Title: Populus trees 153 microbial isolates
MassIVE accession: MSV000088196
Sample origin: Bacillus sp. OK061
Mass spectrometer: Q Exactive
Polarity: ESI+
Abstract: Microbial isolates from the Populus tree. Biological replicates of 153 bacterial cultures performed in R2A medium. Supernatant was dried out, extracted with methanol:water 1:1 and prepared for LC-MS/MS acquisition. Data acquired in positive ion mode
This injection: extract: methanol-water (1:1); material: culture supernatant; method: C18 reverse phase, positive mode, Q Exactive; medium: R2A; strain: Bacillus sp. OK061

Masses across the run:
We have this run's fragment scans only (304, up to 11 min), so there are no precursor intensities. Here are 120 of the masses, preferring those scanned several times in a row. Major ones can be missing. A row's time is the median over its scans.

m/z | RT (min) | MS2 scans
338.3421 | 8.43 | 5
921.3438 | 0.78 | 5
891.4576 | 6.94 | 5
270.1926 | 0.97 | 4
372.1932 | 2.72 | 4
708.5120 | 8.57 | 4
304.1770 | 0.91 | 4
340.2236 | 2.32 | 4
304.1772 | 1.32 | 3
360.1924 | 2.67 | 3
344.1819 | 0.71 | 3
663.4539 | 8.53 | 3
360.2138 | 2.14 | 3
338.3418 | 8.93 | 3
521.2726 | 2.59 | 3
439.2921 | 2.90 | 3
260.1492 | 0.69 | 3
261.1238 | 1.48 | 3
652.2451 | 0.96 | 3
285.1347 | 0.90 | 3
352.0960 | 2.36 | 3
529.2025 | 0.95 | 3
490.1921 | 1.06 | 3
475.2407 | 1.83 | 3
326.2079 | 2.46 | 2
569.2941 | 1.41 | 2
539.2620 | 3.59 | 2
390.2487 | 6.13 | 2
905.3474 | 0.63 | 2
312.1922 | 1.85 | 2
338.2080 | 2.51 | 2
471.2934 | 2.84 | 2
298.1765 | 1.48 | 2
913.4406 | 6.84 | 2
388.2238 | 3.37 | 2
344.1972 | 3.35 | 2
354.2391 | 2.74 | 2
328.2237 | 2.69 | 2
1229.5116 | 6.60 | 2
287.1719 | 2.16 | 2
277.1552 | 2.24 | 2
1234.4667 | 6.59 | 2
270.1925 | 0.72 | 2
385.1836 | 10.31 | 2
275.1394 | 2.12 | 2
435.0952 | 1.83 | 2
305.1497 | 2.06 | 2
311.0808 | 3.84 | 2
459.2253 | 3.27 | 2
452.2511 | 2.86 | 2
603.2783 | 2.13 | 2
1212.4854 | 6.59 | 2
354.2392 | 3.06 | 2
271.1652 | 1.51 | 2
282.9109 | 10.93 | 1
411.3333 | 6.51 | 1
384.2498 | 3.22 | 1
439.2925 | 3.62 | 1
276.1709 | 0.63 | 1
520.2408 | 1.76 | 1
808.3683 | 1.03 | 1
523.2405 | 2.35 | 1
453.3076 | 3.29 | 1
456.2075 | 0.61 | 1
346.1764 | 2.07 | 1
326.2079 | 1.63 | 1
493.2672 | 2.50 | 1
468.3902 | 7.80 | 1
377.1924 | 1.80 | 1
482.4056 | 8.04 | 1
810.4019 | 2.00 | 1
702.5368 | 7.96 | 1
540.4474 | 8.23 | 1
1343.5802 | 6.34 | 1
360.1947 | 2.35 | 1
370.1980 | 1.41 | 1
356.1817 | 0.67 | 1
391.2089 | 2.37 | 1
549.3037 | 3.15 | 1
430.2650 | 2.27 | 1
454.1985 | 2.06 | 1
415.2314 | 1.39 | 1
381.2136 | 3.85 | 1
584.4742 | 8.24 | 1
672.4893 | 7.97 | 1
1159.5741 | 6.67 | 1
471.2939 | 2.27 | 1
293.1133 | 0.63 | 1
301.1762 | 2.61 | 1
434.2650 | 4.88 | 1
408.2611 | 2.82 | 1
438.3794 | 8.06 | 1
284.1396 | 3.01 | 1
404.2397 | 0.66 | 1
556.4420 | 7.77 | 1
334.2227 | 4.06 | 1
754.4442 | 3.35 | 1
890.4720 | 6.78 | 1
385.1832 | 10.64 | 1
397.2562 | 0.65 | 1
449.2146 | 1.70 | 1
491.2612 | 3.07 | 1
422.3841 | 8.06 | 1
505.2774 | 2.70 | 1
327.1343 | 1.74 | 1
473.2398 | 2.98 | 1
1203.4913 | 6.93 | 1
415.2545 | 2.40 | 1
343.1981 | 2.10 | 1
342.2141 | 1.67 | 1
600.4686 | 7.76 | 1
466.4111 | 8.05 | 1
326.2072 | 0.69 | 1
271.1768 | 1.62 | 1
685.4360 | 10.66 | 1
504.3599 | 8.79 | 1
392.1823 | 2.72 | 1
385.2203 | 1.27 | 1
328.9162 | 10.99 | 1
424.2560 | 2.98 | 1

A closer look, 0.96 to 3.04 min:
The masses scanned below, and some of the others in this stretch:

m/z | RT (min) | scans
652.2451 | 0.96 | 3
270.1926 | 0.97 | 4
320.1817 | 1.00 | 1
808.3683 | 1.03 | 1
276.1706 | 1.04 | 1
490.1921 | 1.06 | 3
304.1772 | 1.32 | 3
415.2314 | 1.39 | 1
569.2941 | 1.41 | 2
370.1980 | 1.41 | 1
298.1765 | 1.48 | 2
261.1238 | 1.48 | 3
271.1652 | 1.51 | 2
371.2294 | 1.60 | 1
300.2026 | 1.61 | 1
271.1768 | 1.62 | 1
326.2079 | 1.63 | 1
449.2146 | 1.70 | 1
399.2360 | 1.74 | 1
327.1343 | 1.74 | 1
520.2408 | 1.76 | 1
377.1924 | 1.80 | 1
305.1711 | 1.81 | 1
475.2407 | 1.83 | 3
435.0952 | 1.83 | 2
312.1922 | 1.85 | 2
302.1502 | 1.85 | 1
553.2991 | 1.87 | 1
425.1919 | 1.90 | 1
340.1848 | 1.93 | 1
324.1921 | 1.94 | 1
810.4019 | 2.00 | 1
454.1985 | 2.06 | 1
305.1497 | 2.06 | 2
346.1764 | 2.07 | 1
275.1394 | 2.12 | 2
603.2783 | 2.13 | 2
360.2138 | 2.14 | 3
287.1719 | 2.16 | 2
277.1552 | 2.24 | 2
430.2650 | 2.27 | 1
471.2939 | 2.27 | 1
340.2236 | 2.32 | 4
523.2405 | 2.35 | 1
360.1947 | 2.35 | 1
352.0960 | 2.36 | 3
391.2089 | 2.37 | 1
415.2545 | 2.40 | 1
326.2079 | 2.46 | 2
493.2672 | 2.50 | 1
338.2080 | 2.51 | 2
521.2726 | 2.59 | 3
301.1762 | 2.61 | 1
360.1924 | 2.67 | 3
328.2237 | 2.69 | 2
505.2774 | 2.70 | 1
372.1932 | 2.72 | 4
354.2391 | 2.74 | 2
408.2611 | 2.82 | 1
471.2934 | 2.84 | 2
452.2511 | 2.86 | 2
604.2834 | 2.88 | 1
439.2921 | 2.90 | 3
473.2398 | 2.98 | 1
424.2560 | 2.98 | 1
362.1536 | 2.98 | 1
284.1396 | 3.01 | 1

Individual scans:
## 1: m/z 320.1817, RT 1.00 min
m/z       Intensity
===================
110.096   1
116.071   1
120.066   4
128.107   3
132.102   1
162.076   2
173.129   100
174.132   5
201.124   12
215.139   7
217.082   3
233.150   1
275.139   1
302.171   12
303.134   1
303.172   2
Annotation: C13H26N3O6+; most likely C13H25N3O6 as [M+H]+. No structure assigned. Confidence 1.00.
Annotated peaks: 120.066 = C4H10NO3+; 173.129 = C8H17N2O2+; 201.124 = C9H17N2O3+; 215.139 = C10H19N2O3+; 302.171 = C13H24N3O5+ (loss of H2O)
Chance of each structure for C13H25N3O6 [M+H]+: 0.06 Ser-Leu-Thr, CC(C)CC(NC(=O)C(N)CO)C(=O)NC(C(=O)O)C(C)O; 0.04 Ser-Ile-Thr, CCC(C)C(NC(=O)C(N)CO)C(=O)NC(C(=O)O)C(C)O; 0.90 none of these

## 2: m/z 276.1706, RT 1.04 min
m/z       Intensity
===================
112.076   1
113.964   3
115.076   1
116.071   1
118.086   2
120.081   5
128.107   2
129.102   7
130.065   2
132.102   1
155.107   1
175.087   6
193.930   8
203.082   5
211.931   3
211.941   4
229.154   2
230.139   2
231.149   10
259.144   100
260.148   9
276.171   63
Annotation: Tentative composition C15H22N3O2+. Confidence 0.61.
Annotated peaks: 120.081 = C8H10N+; 129.102 = C6H13N2O+; 175.087 = C10H11N2O+; 203.082 = C11H11N2O2+ (loss of C4H11N); 231.149 = C14H19N2O+ (loss of CH3NO); 259.144 = C15H19N2O2+ (loss of NH3); 276.171 = C15H22N3O2+ (precursor)
Chance of each structure for C15H21N3O2 [M+H]+: 0.28 3-(4-aminobutyl)-6-benzylpiperazine-2,5-dione, NCCCCC1NC(=O)C(Cc2ccccc2)NC1=O; 0.72 none of these

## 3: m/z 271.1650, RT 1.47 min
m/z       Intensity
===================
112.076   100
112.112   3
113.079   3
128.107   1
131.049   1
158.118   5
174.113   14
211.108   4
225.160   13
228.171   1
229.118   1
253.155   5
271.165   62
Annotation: C13H23N2O4+; most likely C13H22N2O4 as [M+H]+. No structure assigned. Confidence 0.98.
Annotated peaks: 112.076 = C6H10NO+; 158.118 = C8H16NO2+; 174.113 = C8H16NO3+ (loss of C5H7NO); 225.160 = C12H21N2O2+ (loss of CH2O2); 253.155 = C13H21N2O3+ (loss of H2O); 271.165 = C13H23N2O4+ (precursor)

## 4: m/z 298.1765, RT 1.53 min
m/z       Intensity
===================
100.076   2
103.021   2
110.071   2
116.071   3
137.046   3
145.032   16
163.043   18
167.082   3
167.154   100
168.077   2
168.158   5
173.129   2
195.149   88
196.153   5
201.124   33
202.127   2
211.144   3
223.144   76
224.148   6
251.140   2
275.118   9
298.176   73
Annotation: Tentative composition C14H24N3O4+. Confidence 0.52.
Annotated peaks: 167.154 = C10H19N2+; 195.149 = C11H19N2O+; 201.124 = C9H17N2O3+ (loss of C5H7NO); 223.144 = C12H19N2O2+ (loss of C2H5NO2); 298.176 = C14H24N3O4+ (precursor)

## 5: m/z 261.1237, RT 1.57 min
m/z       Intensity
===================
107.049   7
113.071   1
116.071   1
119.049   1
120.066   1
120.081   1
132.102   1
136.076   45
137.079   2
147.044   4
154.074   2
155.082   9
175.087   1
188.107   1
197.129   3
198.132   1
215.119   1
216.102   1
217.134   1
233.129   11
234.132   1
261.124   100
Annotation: Formula C14H16N2O3, ion [M+H]+. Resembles cyclo(tyrosyl-prolyl) (O=C1C(Cc2ccc(O)cc2)N=C(O)C2CCCN12) but not peak for peak; possibly an isomer.
Annotated peaks: 107.049 = C7H7O+; 113.071 = C5H9N2O+; 119.049 = C8H7O+; 136.076 = C8H10NO+; 147.044 = C9H7O2+; 155.082 = C7H11N2O2+; 188.107 = C12H14NO+ (loss of C2H3NO2); 233.129 = C13H17N2O2+ (loss of CO); 261.124 = C14H17N2O3+ (precursor)

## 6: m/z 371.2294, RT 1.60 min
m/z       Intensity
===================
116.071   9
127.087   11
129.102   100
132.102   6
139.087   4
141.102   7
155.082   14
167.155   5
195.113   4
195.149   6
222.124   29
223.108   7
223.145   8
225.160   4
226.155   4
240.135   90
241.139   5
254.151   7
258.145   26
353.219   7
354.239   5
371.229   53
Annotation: Composition C17H31N4O5+; not identified further. Confidence 1.00.
Annotated peaks: 116.071 = C5H10NO2+; 127.087 = C6H11N2O+; 129.102 = C6H13N2O+; 132.102 = C6H14NO2+; 141.102 = C7H13N2O+; 155.082 = C7H11N2O2+; 167.155 = C10H19N2+; 195.113 = C10H15N2O2+; 195.149 = C11H19N2O+; 222.124 = C11H16N3O2+; 223.108 = C11H15N2O3+; 223.145 = C12H19N2O2+; 240.135 = C11H18N3O3+; 254.151 = C12H20N3O3+; 258.145 = C11H20N3O4+; 353.219 = C17H29N4O4+ (loss of H2O); 371.229 = C17H31N4O5+ (precursor)

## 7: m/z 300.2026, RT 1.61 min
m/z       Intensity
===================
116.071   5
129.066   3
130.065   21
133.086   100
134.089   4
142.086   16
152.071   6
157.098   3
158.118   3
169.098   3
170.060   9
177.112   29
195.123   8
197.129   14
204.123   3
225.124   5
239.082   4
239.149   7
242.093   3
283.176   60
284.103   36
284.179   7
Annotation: Composition C12H30NO7+; not identified further. Confidence 0.97.
Annotated peaks: 133.086 = C6H13O3+; 152.071 = C8H10NO2+; 195.123 = C8H19O5+; 239.149 = C10H23O6+ (loss of C2H7NO); 283.176 = C12H27O7+ (loss of NH3)

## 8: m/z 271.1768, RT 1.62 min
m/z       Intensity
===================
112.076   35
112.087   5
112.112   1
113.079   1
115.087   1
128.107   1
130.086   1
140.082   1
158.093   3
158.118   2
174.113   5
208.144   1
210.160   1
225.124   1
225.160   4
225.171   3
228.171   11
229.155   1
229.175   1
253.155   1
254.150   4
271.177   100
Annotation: Tentative composition C12H23N4O3+. Confidence 0.59.
Annotated peaks: 112.076 = C6H10NO+; 112.087 = C5H10N3+; 158.093 = C6H12N3O2+; 158.118 = C8H16NO2+; 174.113 = C8H16NO3+ (loss of C4H7N3); 225.171 = C11H21N4O+ (loss of CH2O2); 228.171 = C11H22N3O2+ (loss of HNCO); 254.150 = C12H20N3O3+ (loss of NH3); 271.177 = C12H23N4O3+ (precursor)

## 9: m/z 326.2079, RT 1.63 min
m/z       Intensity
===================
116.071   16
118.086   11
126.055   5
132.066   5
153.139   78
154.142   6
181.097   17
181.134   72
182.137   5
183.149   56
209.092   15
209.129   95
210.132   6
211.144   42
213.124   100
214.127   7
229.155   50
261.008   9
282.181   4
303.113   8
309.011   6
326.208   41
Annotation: C16H28N3O4+; most likely C16H27N3O4 as [M+H]+. No structure assigned. Confidence 0.99.
Annotated peaks: 116.071 = C5H10NO2+; 118.086 = C5H12NO2+; 126.055 = C6H8NO2+; 132.066 = C5H10NO3+; 153.139 = C9H17N2+; 181.097 = C9H13N2O2+; 181.134 = C10H17N2O+; 183.149 = C10H19N2O+; 209.092 = C10H13N2O3+; 209.129 = C11H17N2O2+; 211.144 = C11H19N2O2+; 213.124 = C10H17N2O3+; 229.155 = C11H21N2O3+ (loss of C5H7NO); 282.181 = C14H24N3O3+ (loss of C2H4O); 326.208 = C16H28N3O4+ (precursor)

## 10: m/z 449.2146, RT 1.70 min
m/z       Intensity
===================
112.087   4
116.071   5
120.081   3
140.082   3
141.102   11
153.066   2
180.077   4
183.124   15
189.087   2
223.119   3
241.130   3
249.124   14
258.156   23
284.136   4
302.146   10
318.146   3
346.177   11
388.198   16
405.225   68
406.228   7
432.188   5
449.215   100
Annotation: C20H29N6O6+; most likely C20H28N6O6 as [M+H]+. No structure assigned. Confidence 0.97.
Annotated peaks: 112.087 = C5H10N3+; 116.071 = C5H10NO2+; 120.081 = C8H10N+; 141.102 = C7H13N2O+; 180.077 = C8H10N3O2+; 183.124 = C8H15N4O+; 223.119 = C10H15N4O2+; 241.130 = C10H17N4O3+; 249.124 = C13H17N2O3+; 258.156 = C10H20N5O3+; 284.136 = C11H18N5O4+; 302.146 = C11H20N5O5+; 318.146 = C16H20N3O4+; 346.177 = C18H24N3O4+; 388.198 = C19H26N5O4+ (loss of CH3NO2); 405.225 = C19H29N6O4+ (loss of CO2); 432.188 = C20H26N5O6+ (loss of NH3); 449.215 = C20H29N6O6+ (precursor)

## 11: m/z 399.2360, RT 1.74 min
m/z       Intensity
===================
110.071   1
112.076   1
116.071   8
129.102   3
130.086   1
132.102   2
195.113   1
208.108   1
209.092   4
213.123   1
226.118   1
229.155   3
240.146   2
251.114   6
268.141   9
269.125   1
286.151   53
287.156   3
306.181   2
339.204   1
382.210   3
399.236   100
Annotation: C17H31N6O5+; most likely C17H30N6O5 as [M+H]+. No structure assigned. Confidence 0.95.
Annotated peaks: 116.071 = C5H10NO2+; 129.102 = C6H13N2O+; 132.102 = C6H14NO2+; 209.092 = C10H13N2O3+; 229.155 = C11H21N2O3+; 240.146 = C10H18N5O2+; 251.114 = C11H15N4O3+; 268.141 = C11H18N5O3+; 286.151 = C11H20N5O4+; 382.210 = C17H28N5O5+ (loss of NH3); 399.236 = C17H31N6O5+ (precursor)

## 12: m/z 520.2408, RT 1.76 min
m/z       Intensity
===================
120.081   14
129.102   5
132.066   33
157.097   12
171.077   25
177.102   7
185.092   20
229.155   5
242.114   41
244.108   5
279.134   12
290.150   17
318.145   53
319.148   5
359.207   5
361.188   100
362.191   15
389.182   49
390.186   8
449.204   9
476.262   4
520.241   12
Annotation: C24H34N5O8+; most likely C24H33N5O8 as [M+H]+. No structure assigned. Confidence 0.98. Class: Carboxylic acids and derivatives.
Annotated peaks: 120.081 = C8H10N+; 129.102 = C6H13N2O+; 132.066 = C5H10NO3+; 157.097 = C7H13N2O2+; 171.077 = C7H11N2O3+; 177.102 = C10H13N2O+; 185.092 = C8H13N2O3+; 229.155 = C11H21N2O3+; 242.114 = C10H16N3O4+; 244.108 = C13H14N3O2+; 279.134 = C14H19N2O4+; 290.150 = C15H20N3O3+; 318.145 = C16H20N3O4+; 361.188 = C18H25N4O4+; 389.182 = C19H25N4O5+; 449.204 = C21H29N4O7+ (loss of C3H5NO); 520.241 = C24H34N5O8+ (precursor)
Chance of each structure for C24H33N5O8 [M+H]+: 0.17 CC(N)C(=O)N1CC(O)CC1C(=O)NCC(=O)NC(Cc1ccccc1)C(=O)N1CC(O)CC1C(=O)O (in silico); 0.83 none of these

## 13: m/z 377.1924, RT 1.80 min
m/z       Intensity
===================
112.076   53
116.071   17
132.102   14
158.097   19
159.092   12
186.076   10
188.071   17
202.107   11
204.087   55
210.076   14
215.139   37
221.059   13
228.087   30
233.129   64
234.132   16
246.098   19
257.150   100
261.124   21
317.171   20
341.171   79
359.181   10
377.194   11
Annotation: Tentative composition C16H29N2O8+. Confidence 0.65.
Annotated peaks: 112.076 = C6H10NO+; 116.071 = C5H10NO2+; 132.102 = C6H14NO2+; 158.097 = C11H12N+; 159.092 = C10H11N2+; 186.076 = C8H12NO4+; 188.071 = C11H10NO2+; 202.107 = C9H16NO4+; 204.087 = C8H14NO5+; 215.139 = C10H19N2O3+; 228.087 = C10H14NO5+; 233.129 = C13H17N2O2+; 246.098 = C10H16NO6+; 257.150 = C12H21N2O4+; 261.124 = C14H17N2O3+; 317.171 = C14H25N2O6+ (loss of C2H4O2); 341.171 = C16H25N2O6+ (loss of 2 H2O); 359.181 = C16H27N2O7+ (loss of H2O); 377.194 = C16H29N2O8+ (precursor)

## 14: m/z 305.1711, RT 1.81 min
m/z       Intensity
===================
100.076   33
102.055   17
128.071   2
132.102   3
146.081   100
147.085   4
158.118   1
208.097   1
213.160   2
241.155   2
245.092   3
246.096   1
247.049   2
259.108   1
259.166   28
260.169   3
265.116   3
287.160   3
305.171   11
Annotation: C13H25N2O6+; most likely C13H24N2O6 as [M+H]+. No structure assigned. Confidence 1.00. Class: Carboxylic acids and derivatives.
Annotated peaks: 100.076 = C5H10NO+; 102.055 = C4H8NO2+; 146.081 = C6H12NO3+; 259.166 = C12H23N2O4+ (loss of CH2O2); 305.171 = C13H25N2O6+ (precursor)

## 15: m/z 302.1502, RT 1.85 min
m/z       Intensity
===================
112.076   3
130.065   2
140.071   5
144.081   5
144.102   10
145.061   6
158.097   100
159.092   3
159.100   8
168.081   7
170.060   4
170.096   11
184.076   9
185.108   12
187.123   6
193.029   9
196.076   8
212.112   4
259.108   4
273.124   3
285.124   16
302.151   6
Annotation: C16H20N3O3+; most likely C16H19N3O3 as [M+H]+. No structure assigned. Confidence 0.99.
Annotated peaks: 140.071 = C7H10NO2+; 144.081 = C10H10N+; 144.102 = C7H14NO2+; 145.061 = C5H9N2O3+; 158.097 = C11H12N+; 168.081 = C12H10N+; 170.060 = C11H8NO+; 170.096 = C12H12N+; 184.076 = C12H10NO+; 185.108 = C12H13N2+; 187.123 = C12H15N2+; 196.076 = C13H10NO+; 285.124 = C16H17N2O3+ (loss of NH3); 302.151 = C16H20N3O3+ (precursor)
Chance of each structure for C16H19N3O3 [M+H]+: 0.16 CC(NC(=O)C1Cc2c([nH]c3ccccc23)C(C)N1)C(=O)O (in silico); 0.84 none of these

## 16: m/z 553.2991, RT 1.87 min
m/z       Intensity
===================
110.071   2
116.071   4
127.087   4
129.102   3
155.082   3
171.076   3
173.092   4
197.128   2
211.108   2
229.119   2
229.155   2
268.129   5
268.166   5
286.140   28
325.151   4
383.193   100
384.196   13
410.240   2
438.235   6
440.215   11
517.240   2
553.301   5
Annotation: C25H41N6O8+; most likely C25H40N6O8 as [M+H]+. No structure assigned. Confidence 0.98. Class: Polypeptides.
Annotated peaks: 116.071 = C5H10NO2+; 268.129 = C12H18N3O4+; 268.166 = C13H22N3O3+; 286.140 = C12H20N3O5+; 383.193 = C17H27N4O6+; 438.235 = C20H32N5O6+; 440.215 = C19H30N5O7+; 553.301 = C25H41N6O8+ (precursor)

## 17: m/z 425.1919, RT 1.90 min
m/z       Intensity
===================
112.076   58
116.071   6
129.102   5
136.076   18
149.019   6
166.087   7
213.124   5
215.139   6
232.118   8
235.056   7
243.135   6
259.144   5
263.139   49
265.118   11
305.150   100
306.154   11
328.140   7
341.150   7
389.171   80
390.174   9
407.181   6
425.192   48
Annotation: C20H29N2O8+; most likely C20H28N2O8 as [M+H]+. No structure assigned. Confidence 0.96. Class: Carboxylic acids and derivatives.
Annotated peaks: 112.076 = C6H10NO+; 116.071 = C5H10NO2+; 129.102 = C6H13N2O+; 136.076 = C8H10NO+; 149.019 = C3H5N2O5+; 166.087 = C9H12NO2+; 213.124 = C10H17N2O3+; 215.139 = C10H19N2O3+; 232.118 = C10H18NO5+; 235.056 = C7H11N2O7+; 243.135 = C11H19N2O4+; 259.144 = C15H19N2O2+; 263.139 = C14H19N2O3+; 265.118 = C13H17N2O4+; 305.150 = C16H21N2O4+; 328.140 = C15H22NO7+ (loss of C5H7NO); 341.150 = C19H21N2O4+; 389.171 = C20H25N2O6+ (loss of 2 H2O); 407.181 = C20H27N2O7+ (loss of H2O); 425.192 = C20H29N2O8+ (precursor)

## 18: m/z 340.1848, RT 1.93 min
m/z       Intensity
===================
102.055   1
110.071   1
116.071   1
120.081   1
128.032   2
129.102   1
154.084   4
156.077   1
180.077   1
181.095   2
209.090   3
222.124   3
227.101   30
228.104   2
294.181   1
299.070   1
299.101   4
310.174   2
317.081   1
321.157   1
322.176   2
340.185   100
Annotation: C14H27N3NaO5+; most likely C14H27N3O5 as [M+Na]+. No structure assigned. Confidence 0.96.
Annotated peaks: 110.071 = C5H8N3+; 116.071 = C5H10NO2+; 120.081 = C8H10N+; 128.032 = C3H7NNaO3+; 154.084 = C6H13NNaO2+; 180.077 = C8H10N3O2+; 181.095 = C7H14N2NaO2+; 209.090 = C8H14N2NaO3+; 222.124 = C11H16N3O2+; 227.101 = C8H16N2NaO4+; 310.174 = C13H25N3NaO4+ (loss of CH2O); 340.185 = C14H27N3NaO5+ (precursor)

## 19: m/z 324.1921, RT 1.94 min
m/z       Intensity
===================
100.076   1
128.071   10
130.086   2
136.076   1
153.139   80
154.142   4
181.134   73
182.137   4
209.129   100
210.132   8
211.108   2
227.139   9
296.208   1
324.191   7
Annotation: C16H26N3O4+; most likely C16H25N3O4 as [M+H]+. No structure assigned. Confidence 0.98. Class: Carboxylic acids and derivatives.
Annotated peaks: 128.071 = C6H10NO2+; 153.139 = C9H17N2+; 181.134 = C10H17N2O+; 209.129 = C11H17N2O2+; 227.139 = C11H19N2O3+ (loss of C5H7NO); 324.191 = C16H26N3O4+ (precursor)

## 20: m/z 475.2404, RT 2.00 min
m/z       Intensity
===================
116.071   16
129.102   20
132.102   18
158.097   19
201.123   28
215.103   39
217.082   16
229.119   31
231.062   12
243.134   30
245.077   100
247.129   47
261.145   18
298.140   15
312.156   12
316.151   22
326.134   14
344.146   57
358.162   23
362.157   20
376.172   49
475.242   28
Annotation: C20H35N4O9+; most likely C20H34N4O9 as [M+H]+. No structure assigned. Confidence 0.97. Class: Polypeptides.
Annotated peaks: 116.071 = C5H10NO2+; 129.102 = C6H13N2O+; 132.102 = C6H14NO2+; 158.097 = C11H12N+; 201.123 = C9H17N2O3+; 215.103 = C9H15N2O4+; 217.082 = C8H13N2O5+; 229.119 = C10H17N2O4+; 231.062 = C8H11N2O6+; 243.134 = C11H19N2O4+; 245.077 = C9H13N2O6+; 247.129 = C10H19N2O5+; 261.145 = C11H21N2O5+; 298.140 = C13H20N3O5+; 312.156 = C14H22N3O5+; 316.151 = C13H22N3O6+; 326.134 = C14H20N3O6+; 344.146 = C14H22N3O7+; 358.162 = C15H24N3O7+; 362.157 = C14H24N3O8+; 376.172 = C15H26N3O8+ (loss of C5H9NO); 475.242 = C20H35N4O9+ (precursor)

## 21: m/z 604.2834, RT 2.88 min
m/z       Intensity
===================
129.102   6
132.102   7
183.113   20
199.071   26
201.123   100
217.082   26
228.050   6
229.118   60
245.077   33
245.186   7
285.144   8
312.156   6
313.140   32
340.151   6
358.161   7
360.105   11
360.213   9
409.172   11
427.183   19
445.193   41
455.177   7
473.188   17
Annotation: C25H42N5O12+; most likely C25H41N5O12 as [M+H]+. No structure assigned. Confidence 1.00. Class: Polypeptides.
Annotated peaks: 129.102 = C6H13N2O+; 132.102 = C6H14NO2+; 183.113 = C9H15N2O2+; 199.071 = C8H11N2O4+; 201.123 = C9H17N2O3+; 217.082 = C8H13N2O5+; 228.050 = C9H10NO6+; 229.118 = C10H17N2O4+; 245.077 = C9H13N2O6+; 245.186 = C12H25N2O3+; 285.144 = C13H21N2O5+; 312.156 = C14H22N3O5+; 313.140 = C14H21N2O6+; 340.151 = C15H22N3O6+; 358.161 = C15H24N3O7+; 360.105 = C13H18N3O9+; 360.213 = C16H30N3O6+; 427.183 = C18H27N4O8+; 445.193 = C18H29N4O9+; 455.177 = C19H27N4O9+; 473.188 = C19H29N4O10+

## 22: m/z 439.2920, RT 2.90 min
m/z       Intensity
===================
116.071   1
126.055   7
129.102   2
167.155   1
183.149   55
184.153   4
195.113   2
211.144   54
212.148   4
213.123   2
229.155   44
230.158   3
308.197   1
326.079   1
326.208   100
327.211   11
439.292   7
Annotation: C22H39N4O5+; most likely C22H38N4O5 as [M+H]+. No structure assigned. Confidence 1.00. Class: Polypeptides.
Annotated peaks: 126.055 = C6H8NO2+; 183.149 = C10H19N2O+; 211.144 = C11H19N2O2+; 229.155 = C11H21N2O3+; 326.208 = C16H28N3O4+; 439.292 = C22H39N4O5+ (precursor)
Chance of each structure for C22H38N4O5 [M+H]+: 0.09 CC(C)CC(N)C(=O)N1CCCC1C(=O)N1CCCC1C(=O)NC(CC(C)C)C(=O)O; 0.07 CCC(C)C(N)C(=O)N1CCCC1C(=O)N1CCCC1C(=O)NC(CC(C)C)C(=O)O (in silico); 0.04 CCC(C)C(NC(=O)C1CCCN1C(=O)C1CCCN1C(=O)C(N)CC(C)C)C(=O)O (in silico); 0.04 CCC(C)C(N)C(=O)N1CCCC1C(=O)N1CCCC1C(=O)NC(C(=O)O)C(C)CC (in silico); 0.76 none of these

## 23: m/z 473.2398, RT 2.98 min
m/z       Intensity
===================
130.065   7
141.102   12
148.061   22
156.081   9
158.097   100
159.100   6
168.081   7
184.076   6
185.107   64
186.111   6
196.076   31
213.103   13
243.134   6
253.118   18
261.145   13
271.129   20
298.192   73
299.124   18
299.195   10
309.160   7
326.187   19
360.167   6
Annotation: C24H33N4O6+; most likely C24H32N4O6 as [M+H]+. No structure assigned. Confidence 0.98.
Annotated peaks: 130.065 = C9H8N+; 141.102 = C7H13N2O+; 148.061 = C5H10NO4+; 156.081 = C11H10N+; 158.097 = C11H12N+; 168.081 = C12H10N+; 184.076 = C12H10NO+; 185.107 = C12H13N2+; 196.076 = C13H10NO+; 213.103 = C13H13N2O+; 243.134 = C11H19N2O4+; 253.118 = C12H17N2O4+; 261.145 = C11H21N2O5+; 271.129 = C12H19N2O5+; 298.192 = C18H24N3O+; 299.124 = C13H19N2O6+; 309.160 = C19H21N2O2+; 326.187 = C19H24N3O2+

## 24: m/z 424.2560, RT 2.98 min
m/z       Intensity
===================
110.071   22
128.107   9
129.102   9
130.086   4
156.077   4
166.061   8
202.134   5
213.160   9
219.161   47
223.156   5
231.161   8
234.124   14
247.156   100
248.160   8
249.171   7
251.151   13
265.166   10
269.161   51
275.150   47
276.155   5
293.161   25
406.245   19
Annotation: C20H34N5O5+; most likely C20H33N5O5 as [M+H]+. No structure assigned. Confidence 0.95. Class: Polypeptides.
Annotated peaks: 110.071 = C5H8N3+; 128.107 = C7H14NO+; 129.102 = C6H13N2O+; 130.086 = C6H12NO2+; 166.061 = C7H8N3O2+; 202.134 = C12H16N3+; 213.160 = C11H21N2O2+; 219.161 = C12H19N4+; 223.156 = C11H19N4O+; 231.161 = C13H19N4+; 234.124 = C12H16N3O2+; 247.156 = C13H19N4O+; 249.171 = C13H21N4O+; 251.151 = C12H19N4O2+; 265.166 = C13H21N4O2+; 269.161 = C12H21N4O3+; 275.150 = C14H19N4O2+; 293.161 = C14H21N4O3+; 406.245 = C20H32N5O4+ (loss of H2O)

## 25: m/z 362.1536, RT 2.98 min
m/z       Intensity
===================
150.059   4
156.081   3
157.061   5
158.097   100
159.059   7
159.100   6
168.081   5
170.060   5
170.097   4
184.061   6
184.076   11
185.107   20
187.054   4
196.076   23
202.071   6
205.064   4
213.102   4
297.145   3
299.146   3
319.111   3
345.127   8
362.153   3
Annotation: C18H24N3O3S+; most likely C18H23N3O3S as [M+H]+. No structure assigned. Confidence 0.99.
Annotated peaks: 157.061 = C6H9N2O3+; 158.097 = C11H12N+; 159.059 = C6H11N2OS+; 185.107 = C12H13N2+; 345.127 = C18H21N2O3S+ (loss of NH3); 362.153 = C18H24N3O3S+ (precursor)
Chance of each structure for C18H23N3O3S [M+H]+: 0.18 CSCCC(NC(=O)C1Cc2c([nH]c3ccccc23)C(C)N1)C(=O)O (in silico); 0.82 none of these

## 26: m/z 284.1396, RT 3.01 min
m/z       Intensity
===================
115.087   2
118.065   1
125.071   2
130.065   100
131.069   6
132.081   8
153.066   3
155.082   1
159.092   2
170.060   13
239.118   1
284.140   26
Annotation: [M+H]+, C16H17N3O2, O=C1NC(Cc2c[nH]c3ccccc23)C(=O)N2CCCC12, cyclo(L-Trp-L-Pro) [level 2] Isomers are not excluded.
Annotated peaks: 115.087 = C5H11N2O+; 118.065 = C8H8N+ (piece *c1c[nH]c2ccccc12); 125.071 = C6H9N2O+; 130.065 = C9H8N+ indolylmethyl (quinolinium); 132.081 = C9H10N+ (piece *Cc1c[nH]c2ccccc12); 153.066 = C7H9N2O2+ (piece *C1NC(=O)C2CCCN2C1=O); 155.082 = C7H11N2O2+ (piece *C1NC(=O)C2CCCN2C1=O); 159.092 = C10H11N2+ tryptophan immonium; 170.060 = C11H8NO+; 239.118 = C15H15N2O+ (loss of CH3NO); 284.140 = C16H18N3O2+ (precursor)

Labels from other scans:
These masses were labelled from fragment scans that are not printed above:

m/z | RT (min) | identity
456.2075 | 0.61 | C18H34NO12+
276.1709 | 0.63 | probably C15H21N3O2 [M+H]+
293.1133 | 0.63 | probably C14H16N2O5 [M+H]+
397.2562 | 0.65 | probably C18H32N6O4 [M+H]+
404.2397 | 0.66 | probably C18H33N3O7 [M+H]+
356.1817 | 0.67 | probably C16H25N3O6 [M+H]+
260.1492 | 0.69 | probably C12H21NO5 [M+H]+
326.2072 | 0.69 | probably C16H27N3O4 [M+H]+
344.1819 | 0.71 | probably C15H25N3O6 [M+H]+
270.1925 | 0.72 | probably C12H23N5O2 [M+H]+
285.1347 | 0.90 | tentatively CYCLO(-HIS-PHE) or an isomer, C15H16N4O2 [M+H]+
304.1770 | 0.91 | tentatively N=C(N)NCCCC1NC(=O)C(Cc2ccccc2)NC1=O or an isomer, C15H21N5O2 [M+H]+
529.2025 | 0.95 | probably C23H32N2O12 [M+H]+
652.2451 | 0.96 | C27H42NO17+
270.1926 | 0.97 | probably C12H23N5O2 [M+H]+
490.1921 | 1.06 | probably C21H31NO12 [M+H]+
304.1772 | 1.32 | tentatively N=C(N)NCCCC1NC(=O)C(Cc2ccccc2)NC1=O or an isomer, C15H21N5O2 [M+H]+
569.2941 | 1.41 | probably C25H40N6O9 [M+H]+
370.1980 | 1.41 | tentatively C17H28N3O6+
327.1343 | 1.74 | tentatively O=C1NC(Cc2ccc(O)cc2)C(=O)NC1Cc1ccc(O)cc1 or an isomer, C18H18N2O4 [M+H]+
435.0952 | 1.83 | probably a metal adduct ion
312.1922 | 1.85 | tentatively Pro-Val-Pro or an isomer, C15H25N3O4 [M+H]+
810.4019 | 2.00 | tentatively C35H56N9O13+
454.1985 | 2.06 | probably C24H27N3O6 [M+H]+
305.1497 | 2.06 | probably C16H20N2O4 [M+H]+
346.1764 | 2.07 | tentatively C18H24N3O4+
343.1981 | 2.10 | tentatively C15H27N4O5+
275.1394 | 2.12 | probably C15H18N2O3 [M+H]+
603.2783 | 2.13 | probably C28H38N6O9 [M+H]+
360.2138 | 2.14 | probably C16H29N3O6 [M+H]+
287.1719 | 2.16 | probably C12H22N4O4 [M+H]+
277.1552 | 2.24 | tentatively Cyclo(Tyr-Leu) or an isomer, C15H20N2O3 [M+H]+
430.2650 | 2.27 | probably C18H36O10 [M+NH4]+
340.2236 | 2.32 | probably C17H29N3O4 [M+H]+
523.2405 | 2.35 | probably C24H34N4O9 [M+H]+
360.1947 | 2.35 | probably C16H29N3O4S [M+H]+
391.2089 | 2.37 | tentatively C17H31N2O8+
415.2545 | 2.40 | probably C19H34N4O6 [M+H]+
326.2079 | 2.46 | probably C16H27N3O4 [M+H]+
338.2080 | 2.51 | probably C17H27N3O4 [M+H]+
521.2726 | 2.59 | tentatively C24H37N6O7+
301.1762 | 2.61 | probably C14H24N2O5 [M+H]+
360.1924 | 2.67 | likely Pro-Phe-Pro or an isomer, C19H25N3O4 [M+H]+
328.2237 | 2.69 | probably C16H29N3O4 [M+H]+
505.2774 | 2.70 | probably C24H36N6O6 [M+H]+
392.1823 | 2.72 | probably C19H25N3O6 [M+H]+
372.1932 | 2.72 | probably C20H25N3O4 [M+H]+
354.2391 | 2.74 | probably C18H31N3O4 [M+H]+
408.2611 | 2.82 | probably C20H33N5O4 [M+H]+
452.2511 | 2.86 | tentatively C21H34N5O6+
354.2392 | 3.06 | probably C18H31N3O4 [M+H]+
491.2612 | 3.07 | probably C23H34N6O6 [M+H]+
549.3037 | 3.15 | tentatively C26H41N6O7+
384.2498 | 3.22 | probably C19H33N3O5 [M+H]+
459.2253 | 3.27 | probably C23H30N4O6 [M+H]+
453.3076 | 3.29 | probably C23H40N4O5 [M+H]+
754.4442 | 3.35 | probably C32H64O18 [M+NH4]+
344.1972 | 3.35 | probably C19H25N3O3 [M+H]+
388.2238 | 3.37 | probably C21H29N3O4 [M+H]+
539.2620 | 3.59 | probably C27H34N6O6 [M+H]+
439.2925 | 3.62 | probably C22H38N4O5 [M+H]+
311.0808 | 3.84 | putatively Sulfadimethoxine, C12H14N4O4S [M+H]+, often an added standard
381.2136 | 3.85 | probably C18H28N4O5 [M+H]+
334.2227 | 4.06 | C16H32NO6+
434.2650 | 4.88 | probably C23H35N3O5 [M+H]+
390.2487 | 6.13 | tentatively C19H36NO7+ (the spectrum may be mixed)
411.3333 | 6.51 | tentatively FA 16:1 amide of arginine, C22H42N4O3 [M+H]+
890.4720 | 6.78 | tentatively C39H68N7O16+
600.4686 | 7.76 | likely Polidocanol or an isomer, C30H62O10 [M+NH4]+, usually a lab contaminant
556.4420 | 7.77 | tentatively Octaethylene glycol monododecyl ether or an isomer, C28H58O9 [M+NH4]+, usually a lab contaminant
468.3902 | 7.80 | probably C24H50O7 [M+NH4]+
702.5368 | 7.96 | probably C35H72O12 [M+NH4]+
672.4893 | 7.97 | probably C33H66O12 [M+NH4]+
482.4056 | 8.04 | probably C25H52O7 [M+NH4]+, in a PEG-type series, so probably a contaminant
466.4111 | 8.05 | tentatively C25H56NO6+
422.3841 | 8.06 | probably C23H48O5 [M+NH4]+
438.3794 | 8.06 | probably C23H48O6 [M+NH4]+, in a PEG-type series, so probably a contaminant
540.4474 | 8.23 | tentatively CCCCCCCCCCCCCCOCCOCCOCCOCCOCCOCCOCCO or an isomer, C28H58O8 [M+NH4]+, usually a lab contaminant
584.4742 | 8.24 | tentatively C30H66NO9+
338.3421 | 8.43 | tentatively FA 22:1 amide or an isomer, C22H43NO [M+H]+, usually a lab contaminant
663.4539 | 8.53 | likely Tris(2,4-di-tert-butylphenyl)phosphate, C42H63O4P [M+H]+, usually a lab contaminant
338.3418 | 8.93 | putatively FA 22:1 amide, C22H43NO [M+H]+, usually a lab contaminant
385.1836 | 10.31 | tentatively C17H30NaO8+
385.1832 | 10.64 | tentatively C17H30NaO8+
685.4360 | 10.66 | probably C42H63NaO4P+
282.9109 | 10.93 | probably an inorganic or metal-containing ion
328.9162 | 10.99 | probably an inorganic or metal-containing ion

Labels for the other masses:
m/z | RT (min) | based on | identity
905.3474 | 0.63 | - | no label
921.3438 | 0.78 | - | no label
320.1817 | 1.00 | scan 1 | probably C13H25N3O6 [M+H]+
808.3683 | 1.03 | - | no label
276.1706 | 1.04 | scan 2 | tentatively C15H22N3O2+
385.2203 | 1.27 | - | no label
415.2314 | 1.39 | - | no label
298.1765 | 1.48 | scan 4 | tentatively C14H24N3O4+
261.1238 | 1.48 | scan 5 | tentatively cyclo(tyrosyl-prolyl) or an isomer, C14H16N2O3 [M+H]+
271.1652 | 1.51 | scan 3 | probably C13H22N2O4 [M+H]+
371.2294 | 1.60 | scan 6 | C17H31N4O5+
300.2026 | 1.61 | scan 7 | C12H30NO7+
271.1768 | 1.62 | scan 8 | tentatively C12H23N4O3+
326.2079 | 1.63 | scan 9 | probably C16H27N3O4 [M+H]+
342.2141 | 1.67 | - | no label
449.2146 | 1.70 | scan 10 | probably C20H28N6O6 [M+H]+
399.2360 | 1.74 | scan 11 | probably C17H30N6O5 [M+H]+
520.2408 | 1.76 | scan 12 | probably C24H33N5O8 [M+H]+
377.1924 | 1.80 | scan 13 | tentatively C16H29N2O8+
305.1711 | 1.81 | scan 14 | probably C13H24N2O6 [M+H]+
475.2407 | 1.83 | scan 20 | probably C20H34N4O9 [M+H]+
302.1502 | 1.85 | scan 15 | probably C16H19N3O3 [M+H]+
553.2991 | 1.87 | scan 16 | probably C25H40N6O8 [M+H]+
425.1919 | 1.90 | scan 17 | probably C20H28N2O8 [M+H]+
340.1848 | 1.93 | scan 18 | probably C14H27N3O5 [M+Na]+
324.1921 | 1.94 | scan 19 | probably C16H25N3O4 [M+H]+
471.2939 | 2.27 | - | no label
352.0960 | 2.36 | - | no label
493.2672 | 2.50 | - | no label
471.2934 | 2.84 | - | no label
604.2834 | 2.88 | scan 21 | probably C25H41N5O12 [M+H]+
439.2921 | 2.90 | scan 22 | probably C22H38N4O5 [M+H]+
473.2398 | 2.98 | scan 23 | probably C24H32N4O6 [M+H]+
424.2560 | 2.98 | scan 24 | probably C20H33N5O5 [M+H]+
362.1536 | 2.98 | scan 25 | probably C18H23N3O3S [M+H]+
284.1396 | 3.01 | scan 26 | putatively cyclo(L-Trp-L-Pro), C16H17N3O2 [M+H]+
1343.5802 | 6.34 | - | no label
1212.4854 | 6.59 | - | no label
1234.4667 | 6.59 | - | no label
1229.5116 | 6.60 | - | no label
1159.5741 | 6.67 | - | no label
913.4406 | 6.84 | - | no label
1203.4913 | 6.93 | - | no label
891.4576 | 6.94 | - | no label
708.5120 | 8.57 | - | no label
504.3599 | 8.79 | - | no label